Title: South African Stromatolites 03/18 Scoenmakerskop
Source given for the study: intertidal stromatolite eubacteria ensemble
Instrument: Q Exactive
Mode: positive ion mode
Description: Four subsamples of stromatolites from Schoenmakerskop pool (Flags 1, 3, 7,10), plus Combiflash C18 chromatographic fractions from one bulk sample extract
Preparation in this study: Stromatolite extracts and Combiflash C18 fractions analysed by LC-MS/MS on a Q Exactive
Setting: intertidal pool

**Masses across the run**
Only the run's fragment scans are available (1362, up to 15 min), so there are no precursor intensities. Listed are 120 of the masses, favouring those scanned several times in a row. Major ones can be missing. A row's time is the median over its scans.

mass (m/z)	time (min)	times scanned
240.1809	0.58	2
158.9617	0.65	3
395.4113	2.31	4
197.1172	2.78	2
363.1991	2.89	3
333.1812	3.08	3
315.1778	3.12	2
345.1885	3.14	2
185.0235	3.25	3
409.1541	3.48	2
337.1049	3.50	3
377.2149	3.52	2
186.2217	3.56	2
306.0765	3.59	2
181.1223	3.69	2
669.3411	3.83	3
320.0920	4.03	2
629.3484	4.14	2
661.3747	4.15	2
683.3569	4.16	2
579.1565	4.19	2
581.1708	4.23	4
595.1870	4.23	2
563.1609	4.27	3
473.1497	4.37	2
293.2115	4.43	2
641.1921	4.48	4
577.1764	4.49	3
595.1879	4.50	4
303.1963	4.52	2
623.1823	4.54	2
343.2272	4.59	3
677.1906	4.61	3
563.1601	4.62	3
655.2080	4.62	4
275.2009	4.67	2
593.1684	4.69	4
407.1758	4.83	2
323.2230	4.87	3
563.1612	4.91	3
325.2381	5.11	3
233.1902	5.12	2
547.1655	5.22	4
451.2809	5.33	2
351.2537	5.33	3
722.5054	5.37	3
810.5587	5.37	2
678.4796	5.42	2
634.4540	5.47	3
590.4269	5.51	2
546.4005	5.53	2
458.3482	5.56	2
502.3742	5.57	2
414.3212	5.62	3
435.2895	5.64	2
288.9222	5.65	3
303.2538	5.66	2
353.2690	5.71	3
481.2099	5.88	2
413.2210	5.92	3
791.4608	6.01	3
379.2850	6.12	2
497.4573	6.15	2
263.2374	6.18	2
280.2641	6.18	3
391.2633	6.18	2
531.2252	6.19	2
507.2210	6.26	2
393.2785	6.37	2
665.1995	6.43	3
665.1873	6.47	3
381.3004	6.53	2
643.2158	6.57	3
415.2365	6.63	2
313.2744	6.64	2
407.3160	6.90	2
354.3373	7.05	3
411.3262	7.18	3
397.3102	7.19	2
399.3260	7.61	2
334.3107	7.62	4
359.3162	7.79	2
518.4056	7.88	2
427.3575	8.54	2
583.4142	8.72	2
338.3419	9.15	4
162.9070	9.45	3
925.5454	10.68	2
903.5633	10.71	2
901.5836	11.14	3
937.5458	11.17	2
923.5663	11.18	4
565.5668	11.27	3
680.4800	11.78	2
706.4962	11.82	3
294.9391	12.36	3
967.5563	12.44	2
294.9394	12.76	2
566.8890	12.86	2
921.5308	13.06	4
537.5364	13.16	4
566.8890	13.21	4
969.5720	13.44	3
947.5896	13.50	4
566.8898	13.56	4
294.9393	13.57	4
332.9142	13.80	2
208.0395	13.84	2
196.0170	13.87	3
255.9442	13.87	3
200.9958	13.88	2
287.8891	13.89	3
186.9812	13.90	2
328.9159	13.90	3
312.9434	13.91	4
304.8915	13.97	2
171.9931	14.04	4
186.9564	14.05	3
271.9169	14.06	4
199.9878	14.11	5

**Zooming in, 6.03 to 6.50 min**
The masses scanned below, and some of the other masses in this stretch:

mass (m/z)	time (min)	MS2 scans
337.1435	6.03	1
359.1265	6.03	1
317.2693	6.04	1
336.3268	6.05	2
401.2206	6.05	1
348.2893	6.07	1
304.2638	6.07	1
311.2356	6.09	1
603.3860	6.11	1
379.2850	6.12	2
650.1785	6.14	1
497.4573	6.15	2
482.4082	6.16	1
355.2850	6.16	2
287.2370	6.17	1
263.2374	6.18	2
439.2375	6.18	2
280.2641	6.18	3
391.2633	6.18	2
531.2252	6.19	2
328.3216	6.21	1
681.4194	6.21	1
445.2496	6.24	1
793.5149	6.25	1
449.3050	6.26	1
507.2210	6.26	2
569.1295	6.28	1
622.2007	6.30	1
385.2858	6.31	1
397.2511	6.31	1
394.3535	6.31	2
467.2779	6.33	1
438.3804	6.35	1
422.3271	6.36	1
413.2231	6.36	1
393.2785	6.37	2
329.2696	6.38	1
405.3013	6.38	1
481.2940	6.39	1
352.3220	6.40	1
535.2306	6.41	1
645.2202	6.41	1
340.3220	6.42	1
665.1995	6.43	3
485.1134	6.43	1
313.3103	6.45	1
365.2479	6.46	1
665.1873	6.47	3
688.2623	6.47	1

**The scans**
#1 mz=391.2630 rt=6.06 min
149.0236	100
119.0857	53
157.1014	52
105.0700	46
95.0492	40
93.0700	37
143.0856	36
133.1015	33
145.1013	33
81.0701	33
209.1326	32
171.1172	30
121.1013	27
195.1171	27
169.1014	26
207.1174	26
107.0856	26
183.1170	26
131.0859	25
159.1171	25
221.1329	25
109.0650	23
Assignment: Ion formula probably C27H35O2+. This scan alone may not settle the call.
Peak assignments:
m/z 81.0701 C6H9+
m/z 93.0700 C7H9+
m/z 95.0492 C6H7O+
m/z 105.0700 C8H9+
m/z 107.0856 C8H11+
m/z 109.0650 C7H9O+
m/z 119.0857 C9H11+
m/z 121.1013 C9H13+
m/z 131.0859 C10H11+
m/z 133.1015 C10H13+
m/z 143.0856 C11H11+
m/z 145.1013 C11H13+
m/z 157.1014 C12H13+
m/z 159.1171 C12H15+
m/z 169.1014 C13H13+
m/z 171.1172 C13H15+
m/z 183.1170 C14H15+
m/z 195.1171 C15H15+
m/z 207.1174 C16H15+
m/z 209.1326 C16H17+
m/z 221.1329 C17H17+

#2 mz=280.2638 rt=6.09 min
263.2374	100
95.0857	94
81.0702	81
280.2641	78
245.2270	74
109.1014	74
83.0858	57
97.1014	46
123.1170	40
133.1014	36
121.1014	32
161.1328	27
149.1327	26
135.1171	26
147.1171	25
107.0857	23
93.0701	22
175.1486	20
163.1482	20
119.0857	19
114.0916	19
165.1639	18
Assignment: The ion is C18H34NO+. Class: Fatty Acyls.
Peak assignments:
m/z 81.0702 C6H9+
m/z 83.0858 C6H11+
m/z 93.0701 C7H9+
m/z 95.0857 C7H11+
m/z 97.1014 C7H13+
m/z 107.0857 C8H11+
m/z 109.1014 C8H13+
m/z 114.0916 C6H12NO+
m/z 119.0857 C9H11+
m/z 121.1014 C9H13+
m/z 123.1170 C9H15+
m/z 133.1014 C10H13+
m/z 135.1171 C10H15+
m/z 147.1171 C11H15+
m/z 149.1327 C11H17+
m/z 163.1482 C12H19+
m/z 165.1639 C12H21+
m/z 245.2270 C18H29+ loss of H2O + NH3
m/z 263.2374 C18H31O+ loss of NH3
m/z 280.2641 C18H34NO+ precursor

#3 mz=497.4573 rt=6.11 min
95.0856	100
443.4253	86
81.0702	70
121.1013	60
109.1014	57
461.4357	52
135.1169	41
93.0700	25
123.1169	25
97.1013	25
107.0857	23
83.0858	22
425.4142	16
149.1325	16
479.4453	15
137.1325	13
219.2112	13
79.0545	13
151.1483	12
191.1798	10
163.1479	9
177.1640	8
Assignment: The ion is C31H61O4+.
Peak assignments:
m/z 79.0545 C6H7+
m/z 81.0702 C6H9+
m/z 83.0858 C6H11+
m/z 93.0700 C7H9+
m/z 95.0856 C7H11+
m/z 97.1013 C7H13+
m/z 107.0857 C8H11+
m/z 109.1014 C8H13+
m/z 121.1013 C9H13+
m/z 123.1169 C9H15+
m/z 135.1169 C10H15+
m/z 137.1325 C10H17+
m/z 149.1325 C11H17+
m/z 151.1483 C11H19+
m/z 163.1479 C12H19+
m/z 177.1640 C13H21+
m/z 191.1798 C14H23+
m/z 219.2112 C16H27+
m/z 425.4142 C31H53+
m/z 443.4253 C31H55O+ loss of 3 H2O
m/z 461.4357 C31H57O2+ loss of 2 H2O
m/z 479.4453 C31H59O3+ loss of H2O

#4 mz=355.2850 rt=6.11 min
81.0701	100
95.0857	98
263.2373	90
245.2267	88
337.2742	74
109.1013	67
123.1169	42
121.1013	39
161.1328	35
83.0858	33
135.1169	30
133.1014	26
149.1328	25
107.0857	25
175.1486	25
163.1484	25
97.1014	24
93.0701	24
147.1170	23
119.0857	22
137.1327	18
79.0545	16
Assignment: Ion C21H39O4+, likely [M+H]+ of C21H38O4; structure open.
Peak assignments:
m/z 79.0545 C6H7+
m/z 81.0701 C6H9+
m/z 83.0858 C6H11+
m/z 93.0701 C7H9+
m/z 95.0857 C7H11+
m/z 97.1014 C7H13+
m/z 107.0857 C8H11+
m/z 109.1013 C8H13+
m/z 119.0857 C9H11+
m/z 121.1013 C9H13+
m/z 123.1169 C9H15+
m/z 133.1014 C10H13+
m/z 135.1169 C10H15+
m/z 137.1327 C10H17+
m/z 147.1170 C11H15+
m/z 149.1328 C11H17+
m/z 161.1328 C12H17+
m/z 163.1484 C12H19+
m/z 175.1486 C13H19+
m/z 245.2267 C18H29+
m/z 263.2373 C18H31O+ loss of C3H8O3
m/z 337.2742 C21H37O3+ loss of H2O

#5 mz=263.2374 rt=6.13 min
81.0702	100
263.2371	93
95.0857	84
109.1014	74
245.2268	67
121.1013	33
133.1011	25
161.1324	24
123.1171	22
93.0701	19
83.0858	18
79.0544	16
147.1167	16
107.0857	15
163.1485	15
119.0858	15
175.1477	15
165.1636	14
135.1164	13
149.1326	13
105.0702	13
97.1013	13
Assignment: The ion is C18H31O+.
Peak assignments:
m/z 79.0544 C6H7+
m/z 81.0702 C6H9+
m/z 83.0858 C6H11+
m/z 93.0701 C7H9+
m/z 95.0857 C7H11+
m/z 97.1013 C7H13+
m/z 105.0702 C8H9+
m/z 107.0857 C8H11+
m/z 109.1014 C8H13+
m/z 119.0858 C9H11+
m/z 121.1013 C9H13+
m/z 123.1171 C9H15+
m/z 133.1011 C10H13+
m/z 135.1164 C10H15+
m/z 147.1167 C11H15+
m/z 149.1326 C11H17+
m/z 161.1324 C12H17+
m/z 163.1485 C12H19+
m/z 165.1636 C12H21+ loss of C6H10O
m/z 175.1477 C13H19+ loss of C5H12O
m/z 245.2268 C18H29+ loss of H2O
m/z 263.2371 C18H31O+ precursor

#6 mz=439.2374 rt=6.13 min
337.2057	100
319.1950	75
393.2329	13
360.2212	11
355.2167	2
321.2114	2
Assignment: Losses from the precursor: CH2O2 to 393.2329. Formula candidates: C21H35N4O4S+ 0.49. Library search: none.

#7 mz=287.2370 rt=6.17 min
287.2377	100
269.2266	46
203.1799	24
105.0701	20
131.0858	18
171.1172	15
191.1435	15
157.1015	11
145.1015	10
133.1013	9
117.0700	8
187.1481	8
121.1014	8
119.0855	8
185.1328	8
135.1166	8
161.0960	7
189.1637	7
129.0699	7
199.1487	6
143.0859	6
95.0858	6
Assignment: The ion is C20H31O+.
Peak assignments:
m/z 95.0858 C7H11+
m/z 105.0701 C8H9+
m/z 117.0700 C9H9+
m/z 119.0855 C9H11+
m/z 121.1014 C9H13+
m/z 129.0699 C10H9+
m/z 131.0858 C10H11+
m/z 133.1013 C10H13+
m/z 135.1166 C10H15+
m/z 143.0859 C11H11+
m/z 145.1015 C11H13+
m/z 157.1015 C12H13+
m/z 161.0960 C11H13O+
m/z 171.1172 C13H15+
m/z 185.1328 C14H17+
m/z 187.1481 C14H19+
m/z 189.1637 C14H21+ loss of C6H10O
m/z 191.1435 C13H19O+ loss of C7H12
m/z 199.1487 C15H19+ loss of C5H12O
m/z 203.1799 C15H23+ loss of C5H8O
m/z 269.2266 C20H29+ loss of H2O
m/z 287.2377 C20H31O+ precursor

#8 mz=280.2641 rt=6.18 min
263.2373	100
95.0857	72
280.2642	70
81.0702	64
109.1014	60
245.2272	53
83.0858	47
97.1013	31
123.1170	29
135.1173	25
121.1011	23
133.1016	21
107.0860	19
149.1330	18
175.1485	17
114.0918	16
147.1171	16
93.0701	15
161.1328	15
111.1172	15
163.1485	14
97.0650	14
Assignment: Probably FA 18:2 amide, C18H33NO, as [M+H]+.
Peak assignments:
m/z 81.0702 C6H9+
m/z 83.0858 C6H11+
m/z 93.0701 C7H9+
m/z 95.0857 C7H11+
m/z 97.0650 C6H9O+
m/z 97.1013 C7H13+
m/z 107.0860 C8H11+
m/z 109.1014 C8H13+
m/z 111.1172 C8H15+
m/z 114.0918 C6H12NO+
m/z 121.1011 C9H13+
m/z 123.1170 C9H15+
m/z 133.1016 C10H13+
m/z 135.1173 C10H15+
m/z 147.1171 C11H15+
m/z 149.1330 C11H17+
m/z 163.1485 C12H19+
m/z 245.2272 C18H29+ loss of H2O + NH3
m/z 263.2373 C18H31O+ loss of NH3
m/z 280.2642 C18H34NO+ precursor

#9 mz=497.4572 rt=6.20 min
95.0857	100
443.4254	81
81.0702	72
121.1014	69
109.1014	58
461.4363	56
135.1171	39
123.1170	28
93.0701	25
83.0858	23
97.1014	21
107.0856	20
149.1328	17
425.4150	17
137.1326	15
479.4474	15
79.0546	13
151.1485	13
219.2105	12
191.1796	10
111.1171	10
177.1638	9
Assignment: The ion is C31H61O4+.
Peak assignments:
m/z 79.0546 C6H7+
m/z 81.0702 C6H9+
m/z 83.0858 C6H11+
m/z 93.0701 C7H9+
m/z 95.0857 C7H11+
m/z 97.1014 C7H13+
m/z 107.0856 C8H11+
m/z 109.1014 C8H13+
m/z 111.1171 C8H15+
m/z 121.1014 C9H13+
m/z 123.1170 C9H15+
m/z 135.1171 C10H15+
m/z 137.1326 C10H17+
m/z 149.1328 C11H17+
m/z 151.1485 C11H19+
m/z 177.1638 C13H21+
m/z 191.1796 C14H23+
m/z 219.2105 C16H27+
m/z 425.4150 C31H53+
m/z 443.4254 C31H55O+ loss of 3 H2O
m/z 461.4363 C31H57O2+ loss of 2 H2O
m/z 479.4474 C31H59O3+ loss of H2O

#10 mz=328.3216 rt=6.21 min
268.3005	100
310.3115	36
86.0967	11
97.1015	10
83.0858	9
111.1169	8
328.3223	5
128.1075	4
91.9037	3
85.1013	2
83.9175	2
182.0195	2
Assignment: Ion C20H42NO2+, likely [M+H]+ of C20H41NO2; structure open.
Peak assignments:
m/z 83.0858 C6H11+
m/z 86.0967 C5H12N+
m/z 97.1015 C7H13+
m/z 111.1169 C8H15+
m/z 128.1075 C7H14NO+
m/z 268.3005 C18H38N+ loss of C2H4O2
m/z 310.3115 C20H40NO+ loss of H2O
m/z 328.3223 C20H42NO2+ precursor
Chance of each structure for C20H41NO2 [M+H]+:
N-[(2S,3R)-3-hydroxyoctadecan-2-yl]acetamide, CCCCCCCCCCCCCCCC(O)C(C)NC(C)=O 0.10
N-(18-hydroxyoctadecyl)acetamide, CC(=O)NCCCCCCCCCCCCCCCCCCO 0.07
NAE 18:0, CCCCCCCCCCCCCCCCCC(=O)NCCO 0.04
other 0.79

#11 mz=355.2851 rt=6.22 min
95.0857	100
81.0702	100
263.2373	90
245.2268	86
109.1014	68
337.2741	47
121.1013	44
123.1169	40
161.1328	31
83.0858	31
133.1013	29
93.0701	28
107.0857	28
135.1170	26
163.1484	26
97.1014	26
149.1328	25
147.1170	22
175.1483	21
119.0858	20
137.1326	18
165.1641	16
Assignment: Ion C21H39O4+, likely [M+H]+ of C21H38O4; structure open.
Peak assignments:
m/z 81.0702 C6H9+
m/z 83.0858 C6H11+
m/z 93.0701 C7H9+
m/z 95.0857 C7H11+
m/z 97.1014 C7H13+
m/z 107.0857 C8H11+
m/z 109.1014 C8H13+
m/z 119.0858 C9H11+
m/z 121.1013 C9H13+
m/z 123.1169 C9H15+
m/z 133.1013 C10H13+
m/z 135.1170 C10H15+
m/z 137.1326 C10H17+
m/z 147.1170 C11H15+
m/z 149.1328 C11H17+
m/z 161.1328 C12H17+
m/z 163.1484 C12H19+
m/z 165.1641 C12H21+
m/z 175.1483 C13H19+
m/z 245.2268 C18H29+
m/z 263.2373 C18H31O+ loss of C3H8O3
m/z 337.2741 C21H37O3+ loss of H2O

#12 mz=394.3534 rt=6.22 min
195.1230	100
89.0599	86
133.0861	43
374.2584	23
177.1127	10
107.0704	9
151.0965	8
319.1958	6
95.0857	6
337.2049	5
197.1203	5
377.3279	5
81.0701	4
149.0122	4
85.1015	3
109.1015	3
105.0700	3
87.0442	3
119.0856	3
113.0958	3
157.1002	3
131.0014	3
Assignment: Ion C21H48NO5+, likely [M+NH4]+ of C21H44O5; structure open. Class: Organooxygen compounds.
Peak assignments:
m/z 81.0701 C6H9+
m/z 95.0857 C7H11+
m/z 107.0704 C4H11O3+
m/z 151.0965 C6H15O4+
m/z 195.1230 C8H19O5+
m/z 377.3279 C21H45O5+ loss of NH3
Chance of each structure for C21H44O5 [M+NH4]+:
2-[2-[2-(2-tridecoxyethoxy)ethoxy]ethoxy]ethanol, CCCCCCCCCCCCCOCCOCCOCCOCCO 0.13
2-[2-[2-(2-tridecan-7-yloxyethoxy)ethoxy]ethoxy]ethanol, CCCCCCC(CCCCCC)OCCOCCOCCOCCO 0.06
CCCCCCCCCCCC(C)OCCOCCOCCOCCO (in silico) 0.04
other 0.77

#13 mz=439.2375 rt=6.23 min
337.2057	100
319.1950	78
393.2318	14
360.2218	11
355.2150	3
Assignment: Losses from the precursor: CH2O2 to 393.2318. Formula candidates: C21H35N4O4S+ 0.30. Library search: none.

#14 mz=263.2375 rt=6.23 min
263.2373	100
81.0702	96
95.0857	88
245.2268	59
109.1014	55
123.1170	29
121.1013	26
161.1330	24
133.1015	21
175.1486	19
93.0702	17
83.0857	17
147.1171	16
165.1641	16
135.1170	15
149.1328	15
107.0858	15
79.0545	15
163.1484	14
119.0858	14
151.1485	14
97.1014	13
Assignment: Elutes with scan 8, and the two masses fit one molecule, C18H33NO, as [M+H]+ there and [M+H-NH3]+ here. That would make the ion C18H31O+.
Peak assignments:
m/z 79.0545 C6H7+
m/z 81.0702 C6H9+
m/z 83.0857 C6H11+
m/z 93.0702 C7H9+
m/z 95.0857 C7H11+
m/z 97.1014 C7H13+
m/z 107.0858 C8H11+
m/z 109.1014 C8H13+
m/z 119.0858 C9H11+
m/z 121.1013 C9H13+
m/z 123.1170 C9H15+
m/z 133.1015 C10H13+
m/z 135.1170 C10H15+
m/z 147.1171 C11H15+
m/z 149.1328 C11H17+
m/z 151.1485 C11H19+
m/z 161.1330 C12H17+
m/z 163.1484 C12H19+
m/z 165.1641 C12H21+ loss of C6H10O
m/z 175.1486 C13H19+ loss of C5H12O
m/z 245.2268 C18H29+ loss of H2O
m/z 263.2373 C18H31O+ precursor

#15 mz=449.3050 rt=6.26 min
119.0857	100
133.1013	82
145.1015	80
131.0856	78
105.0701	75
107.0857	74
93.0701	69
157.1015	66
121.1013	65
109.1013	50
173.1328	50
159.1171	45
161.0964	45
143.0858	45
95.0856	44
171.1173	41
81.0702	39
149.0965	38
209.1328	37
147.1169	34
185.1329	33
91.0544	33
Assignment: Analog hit: cholic acid | CC(CCC(=O)O)C1CCC2C3C(O)CC4CC(O)CCC4(C)C3CC(O)C12C | [M+H-2H2O]+ | delta +76.0313 | +C6H4. That gives C30H41O3+. The scaffold is a hypothesis.
Peak assignments:
m/z 81.0702 C6H9+
m/z 91.0544 C7H7+
m/z 93.0701 C7H9+
m/z 95.0856 C7H11+
m/z 105.0701 C8H9+
m/z 107.0857 C8H11+
m/z 109.1013 C8H13+
m/z 119.0857 C9H11+
m/z 121.1013 C9H13+
m/z 131.0856 C10H11+
m/z 133.1013 C10H13+
m/z 143.0858 C11H11+
m/z 145.1015 C11H13+
m/z 147.1169 C11H15+
m/z 157.1015 C12H13+
m/z 159.1171 C12H15+
m/z 161.0964 C11H13O+
m/z 171.1173 C13H15+
m/z 173.1328 C13H17+
m/z 185.1329 C14H17+
m/z 209.1328 C16H17+

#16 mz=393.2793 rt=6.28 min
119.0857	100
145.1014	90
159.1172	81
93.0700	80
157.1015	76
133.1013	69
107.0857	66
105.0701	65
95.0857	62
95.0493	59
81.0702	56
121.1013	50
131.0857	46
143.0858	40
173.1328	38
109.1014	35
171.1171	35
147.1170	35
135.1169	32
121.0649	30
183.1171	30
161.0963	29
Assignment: Ion C27H37O2+, likely [M+H]+ of C27H36O2; structure open.
Peak assignments:
m/z 81.0702 C6H9+
m/z 93.0700 C7H9+
m/z 95.0493 C6H7O+
m/z 95.0857 C7H11+
m/z 105.0701 C8H9+
m/z 107.0857 C8H11+
m/z 109.1014 C8H13+
m/z 119.0857 C9H11+
m/z 121.0649 C8H9O+
m/z 121.1013 C9H13+
m/z 131.0857 C10H11+
m/z 133.1013 C10H13+
m/z 135.1169 C10H15+
m/z 143.0858 C11H11+
m/z 145.1014 C11H13+
m/z 147.1170 C11H15+
m/z 157.1015 C12H13+
m/z 159.1172 C12H15+
m/z 161.0963 C11H13O+
m/z 171.1171 C13H15+
m/z 173.1328 C13H17+
m/z 183.1171 C14H15+
Chance of each structure for C27H36O2 [M+H]+:
3-hydroxy-10'-apo-alpha-carotenal, CC(C=CC=O)=CC=CC=C(C)C=CC=C(C)C=CC1C(C)=CC(O)CC1(C)C 0.34
other 0.66

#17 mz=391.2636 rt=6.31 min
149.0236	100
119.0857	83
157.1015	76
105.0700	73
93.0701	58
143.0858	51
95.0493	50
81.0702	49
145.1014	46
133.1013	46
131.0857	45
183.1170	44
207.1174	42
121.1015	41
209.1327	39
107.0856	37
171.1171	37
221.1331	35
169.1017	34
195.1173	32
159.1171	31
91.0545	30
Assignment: Ion formula probably C27H35O2+. This scan alone may not settle the call.
Peak assignments:
m/z 81.0702 C6H9+
m/z 91.0545 C7H7+
m/z 93.0701 C7H9+
m/z 95.0493 C6H7O+
m/z 105.0700 C8H9+
m/z 107.0856 C8H11+
m/z 119.0857 C9H11+
m/z 121.1015 C9H13+
m/z 131.0857 C10H11+
m/z 133.1013 C10H13+
m/z 143.0858 C11H11+
m/z 145.1014 C11H13+
m/z 157.1015 C12H13+
m/z 159.1171 C12H15+
m/z 169.1017 C13H13+
m/z 171.1171 C13H15+
m/z 183.1170 C14H15+
m/z 195.1173 C15H15+
m/z 207.1174 C16H15+
m/z 209.1327 C16H17+
m/z 221.1331 C17H17+

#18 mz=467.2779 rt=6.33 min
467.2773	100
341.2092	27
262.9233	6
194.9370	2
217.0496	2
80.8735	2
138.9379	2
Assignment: Ion formula probably C27H40NaO5+. This ion alone may not settle the call.
Peak assignments:
m/z 217.0496 C12H9O4+
m/z 341.2092 C20H30NaO3+
m/z 467.2773 C27H40NaO5+ precursor

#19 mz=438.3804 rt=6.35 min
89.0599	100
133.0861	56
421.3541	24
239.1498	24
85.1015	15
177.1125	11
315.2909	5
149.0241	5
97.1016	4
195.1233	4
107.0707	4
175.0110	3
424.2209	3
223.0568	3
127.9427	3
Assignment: Ion C23H52NO6+, likely [M+NH4]+ of C23H48O6; structure open.
Peak assignments:
m/z 85.1015 C6H13+
m/z 239.1498 C10H23O6+
m/z 421.3541 C23H49O6+ loss of NH3

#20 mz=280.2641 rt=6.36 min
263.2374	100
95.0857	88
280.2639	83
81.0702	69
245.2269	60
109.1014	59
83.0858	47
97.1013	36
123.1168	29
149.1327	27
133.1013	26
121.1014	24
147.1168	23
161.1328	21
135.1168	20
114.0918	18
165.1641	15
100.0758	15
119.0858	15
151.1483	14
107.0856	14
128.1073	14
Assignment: The ion is C18H34NO+. Class: Fatty Acyls.
Peak assignments:
m/z 81.0702 C6H9+
m/z 83.0858 C6H11+
m/z 95.0857 C7H11+
m/z 97.1013 C7H13+
m/z 100.0758 C5H10NO+
m/z 107.0856 C8H11+
m/z 109.1014 C8H13+
m/z 114.0918 C6H12NO+
m/z 119.0858 C9H11+
m/z 121.1014 C9H13+
m/z 123.1168 C9H15+
m/z 128.1073 C7H14NO+
m/z 133.1013 C10H13+
m/z 135.1168 C10H15+
m/z 147.1168 C11H15+
m/z 149.1327 C11H17+
m/z 151.1483 C11H19+
m/z 165.1641 C12H21+
m/z 245.2269 C18H29+ loss of H2O + NH3
m/z 263.2374 C18H31O+ loss of NH3
m/z 280.2639 C18H34NO+ precursor

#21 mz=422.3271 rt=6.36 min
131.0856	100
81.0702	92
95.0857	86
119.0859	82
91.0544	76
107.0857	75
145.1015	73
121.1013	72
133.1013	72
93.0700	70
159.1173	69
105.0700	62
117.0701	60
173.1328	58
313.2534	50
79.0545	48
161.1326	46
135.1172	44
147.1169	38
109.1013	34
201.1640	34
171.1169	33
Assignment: Ion C25H44NO4+, likely [M+NH4]+ of C25H40O4; structure open.
Peak assignments:
m/z 79.0545 C6H7+
m/z 81.0702 C6H9+
m/z 91.0544 C7H7+
m/z 93.0700 C7H9+
m/z 95.0857 C7H11+
m/z 105.0700 C8H9+
m/z 107.0857 C8H11+
m/z 109.1013 C8H13+
m/z 117.0701 C9H9+
m/z 119.0859 C9H11+
m/z 121.1013 C9H13+
m/z 131.0856 C10H11+
m/z 133.1013 C10H13+
m/z 135.1172 C10H15+
m/z 145.1015 C11H13+
m/z 147.1169 C11H15+
m/z 159.1173 C12H15+
m/z 161.1326 C12H17+
m/z 171.1169 C13H15+
m/z 173.1328 C13H17+
m/z 201.1640 C15H21+
m/z 313.2534 C22H33O+

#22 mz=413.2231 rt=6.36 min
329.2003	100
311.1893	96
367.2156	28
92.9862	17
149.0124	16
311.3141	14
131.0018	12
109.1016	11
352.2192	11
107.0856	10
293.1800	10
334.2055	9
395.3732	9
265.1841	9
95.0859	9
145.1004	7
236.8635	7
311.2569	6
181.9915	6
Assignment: By mass alone: 109.1016 C8H13+, 107.0856 C8H11+, 95.0859 C7H11+. Formula candidates: C19H33N4O4S+ 0.14. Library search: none.

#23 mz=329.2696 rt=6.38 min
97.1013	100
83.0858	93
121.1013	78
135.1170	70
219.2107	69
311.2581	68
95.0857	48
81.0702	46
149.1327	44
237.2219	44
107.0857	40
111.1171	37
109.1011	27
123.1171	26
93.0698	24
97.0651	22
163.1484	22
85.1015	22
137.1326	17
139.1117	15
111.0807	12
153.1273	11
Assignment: Ion C19H37O4+, likely [M+H]+ of C19H36O4; structure open.
Peak assignments:
m/z 81.0702 C6H9+
m/z 83.0858 C6H11+
m/z 85.1015 C6H13+
m/z 93.0698 C7H9+
m/z 95.0857 C7H11+
m/z 97.0651 C6H9O+
m/z 97.1013 C7H13+
m/z 107.0857 C8H11+
m/z 109.1011 C8H13+
m/z 111.0807 C7H11O+
m/z 111.1171 C8H15+
m/z 121.1013 C9H13+
m/z 123.1171 C9H15+
m/z 135.1170 C10H15+
m/z 137.1326 C10H17+
m/z 139.1117 C9H15O+
m/z 149.1327 C11H17+
m/z 153.1273 C10H17O+
m/z 163.1484 C12H19+
m/z 219.2107 C16H27+
m/z 237.2219 C16H29O+ loss of C3H8O3
m/z 311.2581 C19H35O3+ loss of H2O

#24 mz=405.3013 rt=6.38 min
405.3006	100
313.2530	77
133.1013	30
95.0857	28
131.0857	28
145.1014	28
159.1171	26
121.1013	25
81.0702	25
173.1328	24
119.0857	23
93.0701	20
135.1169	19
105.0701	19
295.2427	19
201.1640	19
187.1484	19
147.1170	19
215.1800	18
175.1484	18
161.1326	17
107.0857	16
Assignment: Appears at about the same time as scan 21, and the two masses fit one molecule, C25H40O4, as [M+NH4]+ there and [M+H]+ here. So this ion is probably C25H41O4+.
Peak assignments:
m/z 81.0702 C6H9+
m/z 93.0701 C7H9+
m/z 95.0857 C7H11+
m/z 105.0701 C8H9+
m/z 107.0857 C8H11+
m/z 119.0857 C9H11+
m/z 121.1013 C9H13+
m/z 131.0857 C10H11+
m/z 133.1013 C10H13+
m/z 135.1169 C10H15+
m/z 145.1014 C11H13+
m/z 147.1170 C11H15+
m/z 159.1171 C12H15+
m/z 161.1326 C12H17+
m/z 173.1328 C13H17+
m/z 175.1484 C13H19+
m/z 187.1484 C14H19+
m/z 201.1640 C15H21+
m/z 215.1800 C16H23+
m/z 295.2427 C22H31+
m/z 313.2530 C22H33O+ loss of C3H8O3
m/z 405.3006 C25H41O4+ precursor

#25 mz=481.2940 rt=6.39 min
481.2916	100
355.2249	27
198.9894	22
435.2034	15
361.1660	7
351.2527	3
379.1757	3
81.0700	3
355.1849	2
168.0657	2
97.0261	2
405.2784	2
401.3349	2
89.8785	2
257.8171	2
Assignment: By mass alone: 168.0657 C8H10NO3+, 81.0700 C6H9+. No confident formula. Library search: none.

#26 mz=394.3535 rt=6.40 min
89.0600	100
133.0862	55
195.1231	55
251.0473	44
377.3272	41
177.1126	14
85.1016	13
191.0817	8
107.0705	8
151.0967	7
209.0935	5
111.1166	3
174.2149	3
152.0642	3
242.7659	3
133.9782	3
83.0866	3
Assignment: Ion C21H48NO5+, likely [M+NH4]+ of C21H44O5; structure open.
Peak assignments:
m/z 85.1016 C6H13+
m/z 107.0705 C4H11O3+
m/z 151.0967 C6H15O4+
m/z 195.1231 C8H19O5+
m/z 377.3272 C21H45O5+ loss of NH3
Chance of each structure for C21H44O5 [M+NH4]+:
2-[2-[2-(2-tridecoxyethoxy)ethoxy]ethoxy]ethanol, CCCCCCCCCCCCCOCCOCCOCCOCCO 0.13
2-[2-[2-(2-tridecan-7-yloxyethoxy)ethoxy]ethoxy]ethanol, CCCCCCC(CCCCCC)OCCOCCOCCOCCO 0.06
CCCCCCCCCCCC(C)OCCOCCOCCOCCO (in silico) 0.04
other 0.77

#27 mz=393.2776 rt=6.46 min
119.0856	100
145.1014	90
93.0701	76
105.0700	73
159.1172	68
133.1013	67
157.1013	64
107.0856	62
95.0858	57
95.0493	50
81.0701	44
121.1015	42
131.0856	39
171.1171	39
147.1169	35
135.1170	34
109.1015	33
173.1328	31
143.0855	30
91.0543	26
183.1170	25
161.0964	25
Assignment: Ion C27H37O2+, likely [M+H]+ of C27H36O2; structure open.
Peak assignments:
m/z 81.0701 C6H9+
m/z 91.0543 C7H7+
m/z 93.0701 C7H9+
m/z 95.0493 C6H7O+
m/z 95.0858 C7H11+
m/z 105.0700 C8H9+
m/z 107.0856 C8H11+
m/z 109.1015 C8H13+
m/z 119.0856 C9H11+
m/z 121.1015 C9H13+
m/z 131.0856 C10H11+
m/z 133.1013 C10H13+
m/z 135.1170 C10H15+
m/z 143.0855 C11H11+
m/z 145.1014 C11H13+
m/z 147.1169 C11H15+
m/z 157.1013 C12H13+
m/z 159.1172 C12H15+
m/z 161.0964 C11H13O+
m/z 171.1171 C13H15+
m/z 173.1328 C13H17+
m/z 183.1170 C14H15+
Chance of each structure for C27H36O2 [M+H]+:
3-hydroxy-10'-apo-alpha-carotenal, CC(C=CC=O)=CC=CC=C(C)C=CC=C(C)C=CC1C(C)=CC(O)CC1(C)C 0.34
other 0.66

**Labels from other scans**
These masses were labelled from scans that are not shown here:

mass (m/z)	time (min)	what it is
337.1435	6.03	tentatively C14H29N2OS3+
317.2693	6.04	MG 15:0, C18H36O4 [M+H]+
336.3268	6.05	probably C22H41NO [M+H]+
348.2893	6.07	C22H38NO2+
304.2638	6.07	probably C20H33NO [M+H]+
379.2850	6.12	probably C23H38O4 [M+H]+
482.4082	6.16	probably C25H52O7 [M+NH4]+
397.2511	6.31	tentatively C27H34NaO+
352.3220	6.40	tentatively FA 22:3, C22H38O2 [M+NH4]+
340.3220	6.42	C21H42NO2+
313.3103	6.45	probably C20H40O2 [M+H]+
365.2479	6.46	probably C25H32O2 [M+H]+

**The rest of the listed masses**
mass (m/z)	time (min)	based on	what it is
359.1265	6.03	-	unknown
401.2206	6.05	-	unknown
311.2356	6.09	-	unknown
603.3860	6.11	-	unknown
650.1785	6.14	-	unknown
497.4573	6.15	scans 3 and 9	C31H61O4+
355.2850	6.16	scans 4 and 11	probably C21H38O4 [M+H]+
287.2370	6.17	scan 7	C20H31O+
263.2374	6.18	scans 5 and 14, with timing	probably [M+H-NH3]+ of the molecule that gives 280.2641 (likely FA 18:2 amide)
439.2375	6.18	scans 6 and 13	unknown
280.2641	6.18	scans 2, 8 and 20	likely FA 18:2 amide, C18H33NO [M+H]+
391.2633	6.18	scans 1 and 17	tentatively C27H35O2+
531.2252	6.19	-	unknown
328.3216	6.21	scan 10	probably C20H41NO2 [M+H]+
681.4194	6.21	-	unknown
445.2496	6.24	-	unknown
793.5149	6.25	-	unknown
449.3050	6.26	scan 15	C30H41O3+
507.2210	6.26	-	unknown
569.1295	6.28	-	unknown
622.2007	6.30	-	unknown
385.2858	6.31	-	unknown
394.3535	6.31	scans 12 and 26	probably C21H44O5 [M+NH4]+
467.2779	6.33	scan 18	tentatively C27H40NaO5+
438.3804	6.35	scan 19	probably C23H48O6 [M+NH4]+
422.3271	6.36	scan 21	probably C25H40O4 [M+NH4]+
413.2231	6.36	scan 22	unknown
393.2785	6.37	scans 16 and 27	probably C27H36O2 [M+H]+
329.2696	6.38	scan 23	probably C19H36O4 [M+H]+
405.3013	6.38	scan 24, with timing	probably [M+H]+ of the molecule that gives 422.3271 (C25H40O4)
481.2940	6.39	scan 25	unknown
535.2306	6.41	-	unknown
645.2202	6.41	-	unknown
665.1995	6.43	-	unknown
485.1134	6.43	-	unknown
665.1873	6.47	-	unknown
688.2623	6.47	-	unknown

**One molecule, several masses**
- At 6.18 min, 2 masses probably come from one molecule, likely FA 18:2 amide (C18H33NO): 280.2641 [M+H]+ and 263.2374 [M+H-NH3]+.
- At 6.36 min, 2 masses probably come from one molecule, C25H40O4: 422.3271 [M+NH4]+ and 405.3013 [M+H]+.